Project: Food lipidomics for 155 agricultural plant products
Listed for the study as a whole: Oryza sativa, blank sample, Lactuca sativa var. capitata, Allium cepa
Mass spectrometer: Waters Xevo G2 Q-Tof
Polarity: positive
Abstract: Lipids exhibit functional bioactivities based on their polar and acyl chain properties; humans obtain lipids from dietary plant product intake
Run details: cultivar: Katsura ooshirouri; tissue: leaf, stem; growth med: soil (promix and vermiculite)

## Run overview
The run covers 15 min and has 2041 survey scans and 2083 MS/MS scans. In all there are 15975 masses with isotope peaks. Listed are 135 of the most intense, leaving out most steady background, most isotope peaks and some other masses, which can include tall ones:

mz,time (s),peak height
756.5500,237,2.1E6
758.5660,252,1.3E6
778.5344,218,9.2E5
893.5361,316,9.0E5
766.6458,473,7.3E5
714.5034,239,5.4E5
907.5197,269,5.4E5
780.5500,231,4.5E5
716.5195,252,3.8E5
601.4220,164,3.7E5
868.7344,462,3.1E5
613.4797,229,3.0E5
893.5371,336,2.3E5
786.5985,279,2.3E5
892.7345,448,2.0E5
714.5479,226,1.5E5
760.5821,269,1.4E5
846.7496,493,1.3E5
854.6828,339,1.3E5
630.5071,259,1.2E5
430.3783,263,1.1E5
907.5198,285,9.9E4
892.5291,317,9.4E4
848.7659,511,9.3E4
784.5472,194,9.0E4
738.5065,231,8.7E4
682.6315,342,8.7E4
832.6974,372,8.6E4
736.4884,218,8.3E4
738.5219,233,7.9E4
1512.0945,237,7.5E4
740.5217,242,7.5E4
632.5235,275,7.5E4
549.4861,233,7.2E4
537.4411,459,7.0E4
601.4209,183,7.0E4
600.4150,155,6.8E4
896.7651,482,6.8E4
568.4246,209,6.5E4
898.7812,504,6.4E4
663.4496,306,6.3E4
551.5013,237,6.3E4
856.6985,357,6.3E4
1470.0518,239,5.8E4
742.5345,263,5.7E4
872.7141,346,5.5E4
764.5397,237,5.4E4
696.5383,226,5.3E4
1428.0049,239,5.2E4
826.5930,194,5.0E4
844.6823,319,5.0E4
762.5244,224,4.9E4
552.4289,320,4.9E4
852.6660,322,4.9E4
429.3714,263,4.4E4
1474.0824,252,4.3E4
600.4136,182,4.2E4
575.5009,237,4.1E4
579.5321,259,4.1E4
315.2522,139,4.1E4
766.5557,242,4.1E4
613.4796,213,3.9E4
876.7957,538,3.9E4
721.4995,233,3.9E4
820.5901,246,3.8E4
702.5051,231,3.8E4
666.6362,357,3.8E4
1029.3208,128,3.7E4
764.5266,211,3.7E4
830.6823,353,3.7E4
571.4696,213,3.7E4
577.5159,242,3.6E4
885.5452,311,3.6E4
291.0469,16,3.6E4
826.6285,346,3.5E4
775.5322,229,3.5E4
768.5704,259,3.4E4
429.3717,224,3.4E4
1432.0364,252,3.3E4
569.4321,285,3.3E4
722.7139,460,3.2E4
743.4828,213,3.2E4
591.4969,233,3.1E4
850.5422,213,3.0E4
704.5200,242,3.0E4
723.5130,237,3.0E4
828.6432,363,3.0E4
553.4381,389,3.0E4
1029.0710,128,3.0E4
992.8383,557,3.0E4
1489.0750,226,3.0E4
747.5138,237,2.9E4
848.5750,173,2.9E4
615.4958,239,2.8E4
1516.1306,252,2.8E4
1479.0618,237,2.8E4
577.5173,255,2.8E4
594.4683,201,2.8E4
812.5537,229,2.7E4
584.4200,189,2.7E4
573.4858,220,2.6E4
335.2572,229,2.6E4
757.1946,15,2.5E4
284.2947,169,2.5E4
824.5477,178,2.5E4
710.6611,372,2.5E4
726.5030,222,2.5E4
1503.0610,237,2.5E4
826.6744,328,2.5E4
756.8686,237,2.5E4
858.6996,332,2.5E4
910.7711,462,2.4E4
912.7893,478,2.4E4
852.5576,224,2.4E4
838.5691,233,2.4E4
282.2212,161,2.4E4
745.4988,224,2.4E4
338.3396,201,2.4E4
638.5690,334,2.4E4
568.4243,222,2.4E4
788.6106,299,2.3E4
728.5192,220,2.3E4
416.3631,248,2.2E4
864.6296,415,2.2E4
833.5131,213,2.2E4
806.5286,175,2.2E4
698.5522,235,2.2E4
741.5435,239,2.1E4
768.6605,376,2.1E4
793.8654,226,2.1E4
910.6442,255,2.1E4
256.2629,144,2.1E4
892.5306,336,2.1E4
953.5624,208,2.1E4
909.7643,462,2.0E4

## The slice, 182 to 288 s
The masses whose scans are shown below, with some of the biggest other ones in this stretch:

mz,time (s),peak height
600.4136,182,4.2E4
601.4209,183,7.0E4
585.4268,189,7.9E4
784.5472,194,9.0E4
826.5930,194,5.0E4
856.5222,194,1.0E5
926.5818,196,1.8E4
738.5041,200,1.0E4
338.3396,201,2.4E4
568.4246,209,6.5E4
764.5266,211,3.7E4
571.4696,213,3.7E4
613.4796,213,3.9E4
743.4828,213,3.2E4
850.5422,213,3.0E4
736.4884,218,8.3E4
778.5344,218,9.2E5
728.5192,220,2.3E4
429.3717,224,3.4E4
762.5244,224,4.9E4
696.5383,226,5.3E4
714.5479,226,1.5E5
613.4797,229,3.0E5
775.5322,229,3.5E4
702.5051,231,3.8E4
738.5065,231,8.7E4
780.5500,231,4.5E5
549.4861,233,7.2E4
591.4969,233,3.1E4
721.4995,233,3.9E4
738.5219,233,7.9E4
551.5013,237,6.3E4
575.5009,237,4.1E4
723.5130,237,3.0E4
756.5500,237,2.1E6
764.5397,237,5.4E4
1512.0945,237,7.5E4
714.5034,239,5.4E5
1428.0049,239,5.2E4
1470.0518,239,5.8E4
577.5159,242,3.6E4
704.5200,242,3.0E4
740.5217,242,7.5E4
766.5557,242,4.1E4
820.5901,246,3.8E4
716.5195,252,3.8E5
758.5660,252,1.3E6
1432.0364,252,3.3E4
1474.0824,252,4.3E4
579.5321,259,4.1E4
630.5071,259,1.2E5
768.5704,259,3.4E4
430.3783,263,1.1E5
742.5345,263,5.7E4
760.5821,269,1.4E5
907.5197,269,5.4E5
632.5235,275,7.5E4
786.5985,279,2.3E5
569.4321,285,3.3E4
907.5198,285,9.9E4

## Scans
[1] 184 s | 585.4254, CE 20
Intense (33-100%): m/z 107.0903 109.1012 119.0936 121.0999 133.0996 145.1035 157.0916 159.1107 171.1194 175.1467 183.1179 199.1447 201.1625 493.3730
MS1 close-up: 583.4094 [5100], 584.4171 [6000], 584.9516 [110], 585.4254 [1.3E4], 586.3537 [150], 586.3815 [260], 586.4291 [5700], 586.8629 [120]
Ion formula C40H57O3+; adduct and structure open. This scan alone may not settle the call. Much of the strong signal is not assigned to this ion.

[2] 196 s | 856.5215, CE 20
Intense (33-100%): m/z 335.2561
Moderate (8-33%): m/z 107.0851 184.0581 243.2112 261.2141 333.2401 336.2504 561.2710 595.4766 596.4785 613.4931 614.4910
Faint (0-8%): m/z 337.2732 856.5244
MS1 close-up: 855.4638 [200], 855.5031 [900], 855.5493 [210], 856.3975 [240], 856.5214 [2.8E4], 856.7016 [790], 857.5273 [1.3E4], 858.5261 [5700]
The fragments point to sulfoquinovosyldiacylglycerol: SQDG 18:3_18:3, C45H74O12S, [M+NH4]+.
Fragment ions: 856.5244 precursor | 596.4785 C39H64O4+• | 561.2710 C27H45O10S+ | 337.2732 C21H37O3+ | 243.2112 C18H27+ | 107.0851 C8H11+

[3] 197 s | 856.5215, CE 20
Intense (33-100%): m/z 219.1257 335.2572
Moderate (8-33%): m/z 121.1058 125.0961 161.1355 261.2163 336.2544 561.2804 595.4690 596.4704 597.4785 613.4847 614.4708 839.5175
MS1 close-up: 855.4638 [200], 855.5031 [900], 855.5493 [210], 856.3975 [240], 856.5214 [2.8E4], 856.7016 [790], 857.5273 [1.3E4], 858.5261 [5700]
The ion is best explained as C45H78NO12S+.
Fragment ions: 336.2544 C20H34NO3+ | 335.2572 C21H35O3+ | 219.1257 C13H17NO2+• | 161.1355 C9H21S+ | 125.0961 C8H13O+

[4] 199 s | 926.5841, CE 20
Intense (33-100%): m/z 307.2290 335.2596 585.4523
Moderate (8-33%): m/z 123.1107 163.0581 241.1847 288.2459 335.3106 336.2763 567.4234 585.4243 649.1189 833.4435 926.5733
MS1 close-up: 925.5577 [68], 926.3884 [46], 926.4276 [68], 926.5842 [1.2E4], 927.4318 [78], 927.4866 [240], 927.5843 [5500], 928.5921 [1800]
Precursor ion composition C49H84NO15+; no structure assigned.
Fragment ions: 926.5733 precursor | 585.4523 C37H61O5+ | 585.4243 C32H59NO8+• | 567.4234 C33H59O7+ | 335.2596 C21H35O3+ | 307.2290 C22H29N+• | 288.2459 C20H32O+•

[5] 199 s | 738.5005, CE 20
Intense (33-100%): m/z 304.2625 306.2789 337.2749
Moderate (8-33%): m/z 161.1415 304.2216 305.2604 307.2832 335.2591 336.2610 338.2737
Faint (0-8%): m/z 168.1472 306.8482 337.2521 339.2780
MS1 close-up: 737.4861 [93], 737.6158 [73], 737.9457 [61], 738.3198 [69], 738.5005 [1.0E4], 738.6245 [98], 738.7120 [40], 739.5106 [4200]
Ion C41H73NO8P+, likely [M+H]+ of C41H72NO8P; structure open. (p = 0.93). Likely class: Glycerophospholipids.
Fragment ions: 337.2749 C21H37O3+ | 337.2521 C24H33O+ | 335.2591 C21H35O3+ | 306.2789 C20H36NO+ | 304.2625 C20H34NO+

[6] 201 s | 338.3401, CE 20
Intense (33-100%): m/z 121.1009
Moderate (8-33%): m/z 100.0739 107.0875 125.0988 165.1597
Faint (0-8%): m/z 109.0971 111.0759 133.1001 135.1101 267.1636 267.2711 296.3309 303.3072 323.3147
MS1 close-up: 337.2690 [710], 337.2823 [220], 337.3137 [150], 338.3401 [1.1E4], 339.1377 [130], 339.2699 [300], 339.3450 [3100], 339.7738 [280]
Ion formula C22H44NO+; adduct and structure open. (p = 0.95).
Fragment ions: 296.3309 C20H42N+ (C2H2O lost)

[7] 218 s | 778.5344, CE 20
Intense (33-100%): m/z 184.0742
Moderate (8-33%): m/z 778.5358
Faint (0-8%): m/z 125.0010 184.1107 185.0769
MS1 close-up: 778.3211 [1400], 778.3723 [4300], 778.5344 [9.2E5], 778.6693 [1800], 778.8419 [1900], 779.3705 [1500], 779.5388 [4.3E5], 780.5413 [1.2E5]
Ion C44H77NO8P+, likely [M+H]+ of C44H76NO8P; structure open. (p = 0.96). Likely class: Glycerophospholipids.
Fragment ions: 778.5358 precursor | 184.0742 C5H15NO4P+

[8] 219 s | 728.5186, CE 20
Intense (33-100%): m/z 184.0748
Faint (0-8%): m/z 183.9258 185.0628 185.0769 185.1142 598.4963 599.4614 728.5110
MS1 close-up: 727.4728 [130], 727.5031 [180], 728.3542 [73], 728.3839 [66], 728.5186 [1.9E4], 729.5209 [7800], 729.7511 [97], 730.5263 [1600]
Fragments are those of a phosphatidylcholine. Mass fits PC 32:3, C40H74NO8P, as [M+H]+.
Fragment ions: 184.0748 C12H10NO+

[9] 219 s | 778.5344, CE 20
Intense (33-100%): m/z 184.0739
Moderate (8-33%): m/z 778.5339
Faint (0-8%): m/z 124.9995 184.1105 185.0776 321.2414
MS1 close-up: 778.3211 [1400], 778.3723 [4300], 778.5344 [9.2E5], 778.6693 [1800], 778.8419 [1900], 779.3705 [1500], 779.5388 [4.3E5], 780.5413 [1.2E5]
Lipid: PC 36:6 (C44H76NO8P, [M+H]+).
Fragment ions: 778.5339 precursor | 184.0739 C5H15NO4P+

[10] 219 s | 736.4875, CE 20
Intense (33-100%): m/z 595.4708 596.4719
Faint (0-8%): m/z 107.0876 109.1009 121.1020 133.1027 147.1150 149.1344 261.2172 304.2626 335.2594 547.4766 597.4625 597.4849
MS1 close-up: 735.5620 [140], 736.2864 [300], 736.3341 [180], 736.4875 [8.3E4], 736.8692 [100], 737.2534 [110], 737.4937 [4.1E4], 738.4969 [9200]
PE 36:6, C41H70NO8P, [M+H]+; phosphatidylethanolamine by its class-specific fragments. Only the total of carbons and double bonds is known.
Fragment ions: 597.4849 C39H65O4+ (C2H6NO4P lost) | 597.4625 C35H66O5P+ (C6H5NO3 lost) | 335.2594 C21H35O3+

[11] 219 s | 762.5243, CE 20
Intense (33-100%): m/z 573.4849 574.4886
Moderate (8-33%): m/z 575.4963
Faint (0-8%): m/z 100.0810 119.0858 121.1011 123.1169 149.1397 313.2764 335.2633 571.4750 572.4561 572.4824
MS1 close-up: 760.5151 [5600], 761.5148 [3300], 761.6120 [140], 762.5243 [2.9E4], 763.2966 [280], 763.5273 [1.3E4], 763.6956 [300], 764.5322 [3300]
[M+NH4]+ of PG 34:3, C40H73O10P (rule-based lipid annotation).
Fragment ions: 573.4849 C37H65O4+

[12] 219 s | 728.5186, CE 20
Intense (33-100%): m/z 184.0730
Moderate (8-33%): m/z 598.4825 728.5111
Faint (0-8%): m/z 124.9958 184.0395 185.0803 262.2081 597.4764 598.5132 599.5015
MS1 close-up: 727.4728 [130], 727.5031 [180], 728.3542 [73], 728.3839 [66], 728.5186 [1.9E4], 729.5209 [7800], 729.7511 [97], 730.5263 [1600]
Fragments are those of a phosphatidylcholine. Mass fits PC 32:3, C40H74NO8P, as [M+H]+.
Fragment ions: 185.0803 C9H13O4+ | 184.0730 C5H15NO4P+

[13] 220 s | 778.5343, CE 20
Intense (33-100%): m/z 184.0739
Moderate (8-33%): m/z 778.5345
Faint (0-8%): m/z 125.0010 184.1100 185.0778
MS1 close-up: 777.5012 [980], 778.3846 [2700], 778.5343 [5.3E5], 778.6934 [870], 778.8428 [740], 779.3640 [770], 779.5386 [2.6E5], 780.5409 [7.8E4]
Ion C44H77NO8P+, likely [M+H]+ of C44H76NO8P; structure open. (p = 0.96). Likely class: Glycerophospholipids.
Fragment ions: 778.5345 precursor | 184.0739 C5H15NO4P+

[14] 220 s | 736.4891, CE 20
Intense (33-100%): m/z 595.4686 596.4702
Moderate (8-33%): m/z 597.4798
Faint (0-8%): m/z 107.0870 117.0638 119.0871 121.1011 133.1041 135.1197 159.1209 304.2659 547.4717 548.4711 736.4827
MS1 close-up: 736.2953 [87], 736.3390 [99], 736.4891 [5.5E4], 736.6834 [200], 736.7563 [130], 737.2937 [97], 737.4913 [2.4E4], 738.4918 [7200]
PE 36:6, C41H70NO8P, [M+H]+; phosphatidylethanolamine by its class-specific fragments.

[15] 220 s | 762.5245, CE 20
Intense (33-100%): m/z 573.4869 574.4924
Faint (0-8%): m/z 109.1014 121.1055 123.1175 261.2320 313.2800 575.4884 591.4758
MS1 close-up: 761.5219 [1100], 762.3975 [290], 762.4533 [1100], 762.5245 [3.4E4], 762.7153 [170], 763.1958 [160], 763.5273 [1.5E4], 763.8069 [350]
Lipid: PG 34:3 (C40H73O10P, [M+NH4]+).
Fragment ions: 575.4884 C33H67O7+ (C7H10NO3P lost) | 573.4869 C37H65O4+

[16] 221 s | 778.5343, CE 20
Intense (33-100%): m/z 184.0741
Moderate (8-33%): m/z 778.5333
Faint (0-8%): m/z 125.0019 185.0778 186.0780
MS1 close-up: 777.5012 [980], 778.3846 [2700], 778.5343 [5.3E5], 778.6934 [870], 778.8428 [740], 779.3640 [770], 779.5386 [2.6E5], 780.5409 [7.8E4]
Ion C44H77NO8P+, likely [M+H]+ of C44H76NO8P; structure open. (p = 0.96). Likely class: Glycerophospholipids.
Fragment ions: 778.5333 precursor | 184.0741 C5H15NO4P+

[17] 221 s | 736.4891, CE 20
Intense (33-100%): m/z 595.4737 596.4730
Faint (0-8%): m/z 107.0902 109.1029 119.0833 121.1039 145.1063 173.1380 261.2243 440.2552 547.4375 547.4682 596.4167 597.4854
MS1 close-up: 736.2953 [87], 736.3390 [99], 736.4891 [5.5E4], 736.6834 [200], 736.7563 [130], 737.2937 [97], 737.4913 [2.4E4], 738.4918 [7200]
phosphatidylethanolamine; PE 36:6; C41H70NO8P; [M+H]+.
Fragment ions: 595.4737 C39H63O4+ (C2H8NO4P lost) | 547.4375 C34H59O5+ (C7H12NO3P lost)

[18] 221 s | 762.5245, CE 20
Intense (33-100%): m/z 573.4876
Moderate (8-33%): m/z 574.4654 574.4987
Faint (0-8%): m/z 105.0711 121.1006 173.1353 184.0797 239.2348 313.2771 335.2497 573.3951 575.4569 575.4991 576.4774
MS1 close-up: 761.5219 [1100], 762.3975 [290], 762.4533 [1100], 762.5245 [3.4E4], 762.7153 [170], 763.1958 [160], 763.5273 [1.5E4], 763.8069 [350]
Ion formula C40H77NO10P+; adduct and structure open. (p = 0.98). Likely class: Glycerophospholipids.
Fragment ions: 574.4987 C33H69NO4P+ (C7H8O6 lost) | 574.4654 C32H64NO7+ (C8H13O3P lost) | 573.4876 C37H65O4+

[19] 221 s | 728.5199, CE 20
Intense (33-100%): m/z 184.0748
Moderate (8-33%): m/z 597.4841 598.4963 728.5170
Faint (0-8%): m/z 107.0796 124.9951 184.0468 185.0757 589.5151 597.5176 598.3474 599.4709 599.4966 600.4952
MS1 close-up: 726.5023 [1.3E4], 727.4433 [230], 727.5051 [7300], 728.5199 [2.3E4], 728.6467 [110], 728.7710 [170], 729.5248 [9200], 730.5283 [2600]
PC 32:3, C40H74NO8P, [M+H]+; phosphatidylcholine by its class-specific fragments.
Fragment ions: 728.5170 precursor | 598.4963 C35H69NO4P+ (C5H6O4 lost) | 597.4841 C32H70O7P+ (C8H5NO lost) | 184.0748 C12H10NO+

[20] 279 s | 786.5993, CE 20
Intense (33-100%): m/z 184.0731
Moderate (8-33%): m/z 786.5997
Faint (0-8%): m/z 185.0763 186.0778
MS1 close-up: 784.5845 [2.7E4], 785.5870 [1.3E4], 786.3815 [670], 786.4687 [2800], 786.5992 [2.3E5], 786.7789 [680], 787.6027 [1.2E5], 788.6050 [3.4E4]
Ion formula C44H85NO8P+; adduct and structure open. (p = 0.99). Likely class: Glycerophospholipids.
Fragment ions: 786.5997 precursor | 184.0731 C5H15NO4P+

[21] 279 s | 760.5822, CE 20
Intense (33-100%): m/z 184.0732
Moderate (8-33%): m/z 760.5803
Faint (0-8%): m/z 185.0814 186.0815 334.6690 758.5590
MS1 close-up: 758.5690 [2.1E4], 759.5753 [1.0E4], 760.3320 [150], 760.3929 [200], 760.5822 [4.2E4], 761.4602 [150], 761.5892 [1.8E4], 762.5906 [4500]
Level 3: PC 34:1 | C42H82NO8P | [M+H]+.
Fragment ions: 760.5803 precursor | 185.0814 C9H13O4+ | 184.0732 C5H15NO4P+

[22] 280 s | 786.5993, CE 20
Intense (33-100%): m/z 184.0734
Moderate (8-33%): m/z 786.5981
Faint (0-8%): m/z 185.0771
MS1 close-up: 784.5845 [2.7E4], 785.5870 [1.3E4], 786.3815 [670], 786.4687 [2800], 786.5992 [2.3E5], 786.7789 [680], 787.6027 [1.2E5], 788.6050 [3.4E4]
Ion formula C44H85NO8P+; adduct and structure open. (p = 0.99). Likely class: Glycerophospholipids.
Fragment ions: 786.5981 precursor | 184.0734 C5H15NO4P+

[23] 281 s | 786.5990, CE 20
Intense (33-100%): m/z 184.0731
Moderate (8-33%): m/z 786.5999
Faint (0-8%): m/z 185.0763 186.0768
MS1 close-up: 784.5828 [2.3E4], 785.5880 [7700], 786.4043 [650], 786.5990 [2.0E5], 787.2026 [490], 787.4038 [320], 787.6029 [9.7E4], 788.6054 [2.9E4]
Ion formula C44H85NO8P+; adduct and structure open. (p = 0.99). Likely class: Glycerophospholipids.
Fragment ions: 786.5999 precursor | 184.0731 C5H15NO4P+

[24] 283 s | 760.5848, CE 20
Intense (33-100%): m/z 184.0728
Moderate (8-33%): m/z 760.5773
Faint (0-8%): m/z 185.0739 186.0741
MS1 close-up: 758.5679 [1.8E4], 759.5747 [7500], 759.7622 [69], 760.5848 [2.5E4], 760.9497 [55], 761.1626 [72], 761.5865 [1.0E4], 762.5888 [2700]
Ion C42H83NO8P+, likely [M+H]+ of C42H82NO8P; structure open. (p = 0.98). Likely class: Glycerophospholipids.
Fragment ions: 760.5773 precursor | 184.0728 C5H15NO4P+

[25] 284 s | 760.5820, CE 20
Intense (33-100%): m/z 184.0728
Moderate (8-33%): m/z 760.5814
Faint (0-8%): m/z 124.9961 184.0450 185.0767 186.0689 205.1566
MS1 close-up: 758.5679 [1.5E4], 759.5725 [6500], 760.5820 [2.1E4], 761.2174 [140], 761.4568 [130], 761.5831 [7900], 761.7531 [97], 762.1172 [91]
Lipid: PC 34:1 (C42H82NO8P, [M+H]+).
Fragment ions: 760.5814 precursor | 184.0728 C5H15NO4P+

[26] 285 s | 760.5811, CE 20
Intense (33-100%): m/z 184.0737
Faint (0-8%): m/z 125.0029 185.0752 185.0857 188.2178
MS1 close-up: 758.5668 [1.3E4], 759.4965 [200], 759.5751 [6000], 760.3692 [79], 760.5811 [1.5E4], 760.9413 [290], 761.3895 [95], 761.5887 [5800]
phosphatidylcholine; PC 34:1; C42H82NO8P; [M+H]+.
Fragment ions: 184.0737 C5H15NO4P+

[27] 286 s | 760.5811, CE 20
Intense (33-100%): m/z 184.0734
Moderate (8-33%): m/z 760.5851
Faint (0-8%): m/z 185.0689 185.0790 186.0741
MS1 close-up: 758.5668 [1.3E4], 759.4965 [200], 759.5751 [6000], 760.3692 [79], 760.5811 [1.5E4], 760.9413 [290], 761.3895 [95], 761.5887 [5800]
Ion C42H83NO8P+, likely [M+H]+ of C42H82NO8P; structure open. (p = 0.98). Likely class: Glycerophospholipids.
Fragment ions: 760.5851 precursor | 184.0734 C5H15NO4P+

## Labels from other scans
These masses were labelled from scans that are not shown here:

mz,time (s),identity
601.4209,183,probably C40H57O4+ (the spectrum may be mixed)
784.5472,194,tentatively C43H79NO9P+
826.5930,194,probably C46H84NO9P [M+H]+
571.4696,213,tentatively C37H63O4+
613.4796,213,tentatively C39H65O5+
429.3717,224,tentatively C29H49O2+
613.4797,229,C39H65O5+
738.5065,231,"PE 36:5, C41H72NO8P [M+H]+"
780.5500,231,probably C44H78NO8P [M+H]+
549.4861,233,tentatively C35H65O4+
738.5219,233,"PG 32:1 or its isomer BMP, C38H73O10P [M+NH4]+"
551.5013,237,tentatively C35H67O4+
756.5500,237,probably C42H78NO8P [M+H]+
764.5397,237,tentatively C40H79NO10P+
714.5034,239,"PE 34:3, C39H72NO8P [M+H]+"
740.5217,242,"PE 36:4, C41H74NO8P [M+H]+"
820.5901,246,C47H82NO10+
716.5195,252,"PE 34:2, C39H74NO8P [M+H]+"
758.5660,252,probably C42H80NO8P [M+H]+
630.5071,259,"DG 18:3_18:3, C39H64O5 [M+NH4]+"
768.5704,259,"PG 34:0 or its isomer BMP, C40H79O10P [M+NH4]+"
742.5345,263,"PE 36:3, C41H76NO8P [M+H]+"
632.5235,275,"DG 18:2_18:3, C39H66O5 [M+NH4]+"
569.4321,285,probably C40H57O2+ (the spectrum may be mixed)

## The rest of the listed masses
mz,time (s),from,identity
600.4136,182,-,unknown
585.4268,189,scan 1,probably C40H57O3+ (the spectrum may be mixed)
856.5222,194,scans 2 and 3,"SQDG 18:3_18:3, C45H74O12S [M+NH4]+"
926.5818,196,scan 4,C49H84NO15+
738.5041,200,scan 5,probably C41H72NO8P [M+H]+
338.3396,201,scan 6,C22H44NO+
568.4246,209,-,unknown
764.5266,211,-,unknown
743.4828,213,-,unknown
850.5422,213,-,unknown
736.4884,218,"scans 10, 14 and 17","PE 36:6, C41H70NO8P [M+H]+"
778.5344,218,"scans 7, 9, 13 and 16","PC 36:6, C44H76NO8P [M+H]+"
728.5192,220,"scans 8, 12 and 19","PC 32:3, C40H74NO8P [M+H]+"
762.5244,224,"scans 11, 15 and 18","PG 34:3 or its isomer BMP, C40H73O10P [M+NH4]+"
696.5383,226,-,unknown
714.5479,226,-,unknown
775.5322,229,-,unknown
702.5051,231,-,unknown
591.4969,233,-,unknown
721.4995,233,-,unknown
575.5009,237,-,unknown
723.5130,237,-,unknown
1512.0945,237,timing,probably [2M+H]+ of the molecule that gives 756.5500 (C42H78NO8P)
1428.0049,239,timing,probably [2M+H]+ of the molecule that gives 714.5034 (PE 34:3)
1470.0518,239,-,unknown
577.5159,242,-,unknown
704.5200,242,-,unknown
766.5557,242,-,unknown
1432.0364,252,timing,probably [2M+H]+ of the molecule that gives 716.5195 (PE 34:2)
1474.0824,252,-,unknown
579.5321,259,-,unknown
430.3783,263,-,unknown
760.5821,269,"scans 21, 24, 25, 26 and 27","PC 34:1, C42H82NO8P [M+H]+"
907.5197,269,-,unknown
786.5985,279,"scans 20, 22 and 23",C44H85NO8P+
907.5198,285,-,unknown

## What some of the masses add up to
- At 237 s, 2 masses probably come from one molecule, C42H78NO8P: 756.5500 [M+H]+ and 1512.0945 [2M+H]+.
- At 239 s, 2 masses probably come from one molecule, PE 34:3 (C39H72NO8P): 714.5034 [M+H]+ and 1428.0049 [2M+H]+.
- At 252 s, 2 masses probably come from one molecule, PE 34:2 (C39H74NO8P): 716.5195 [M+H]+ and 1432.0364 [2M+H]+.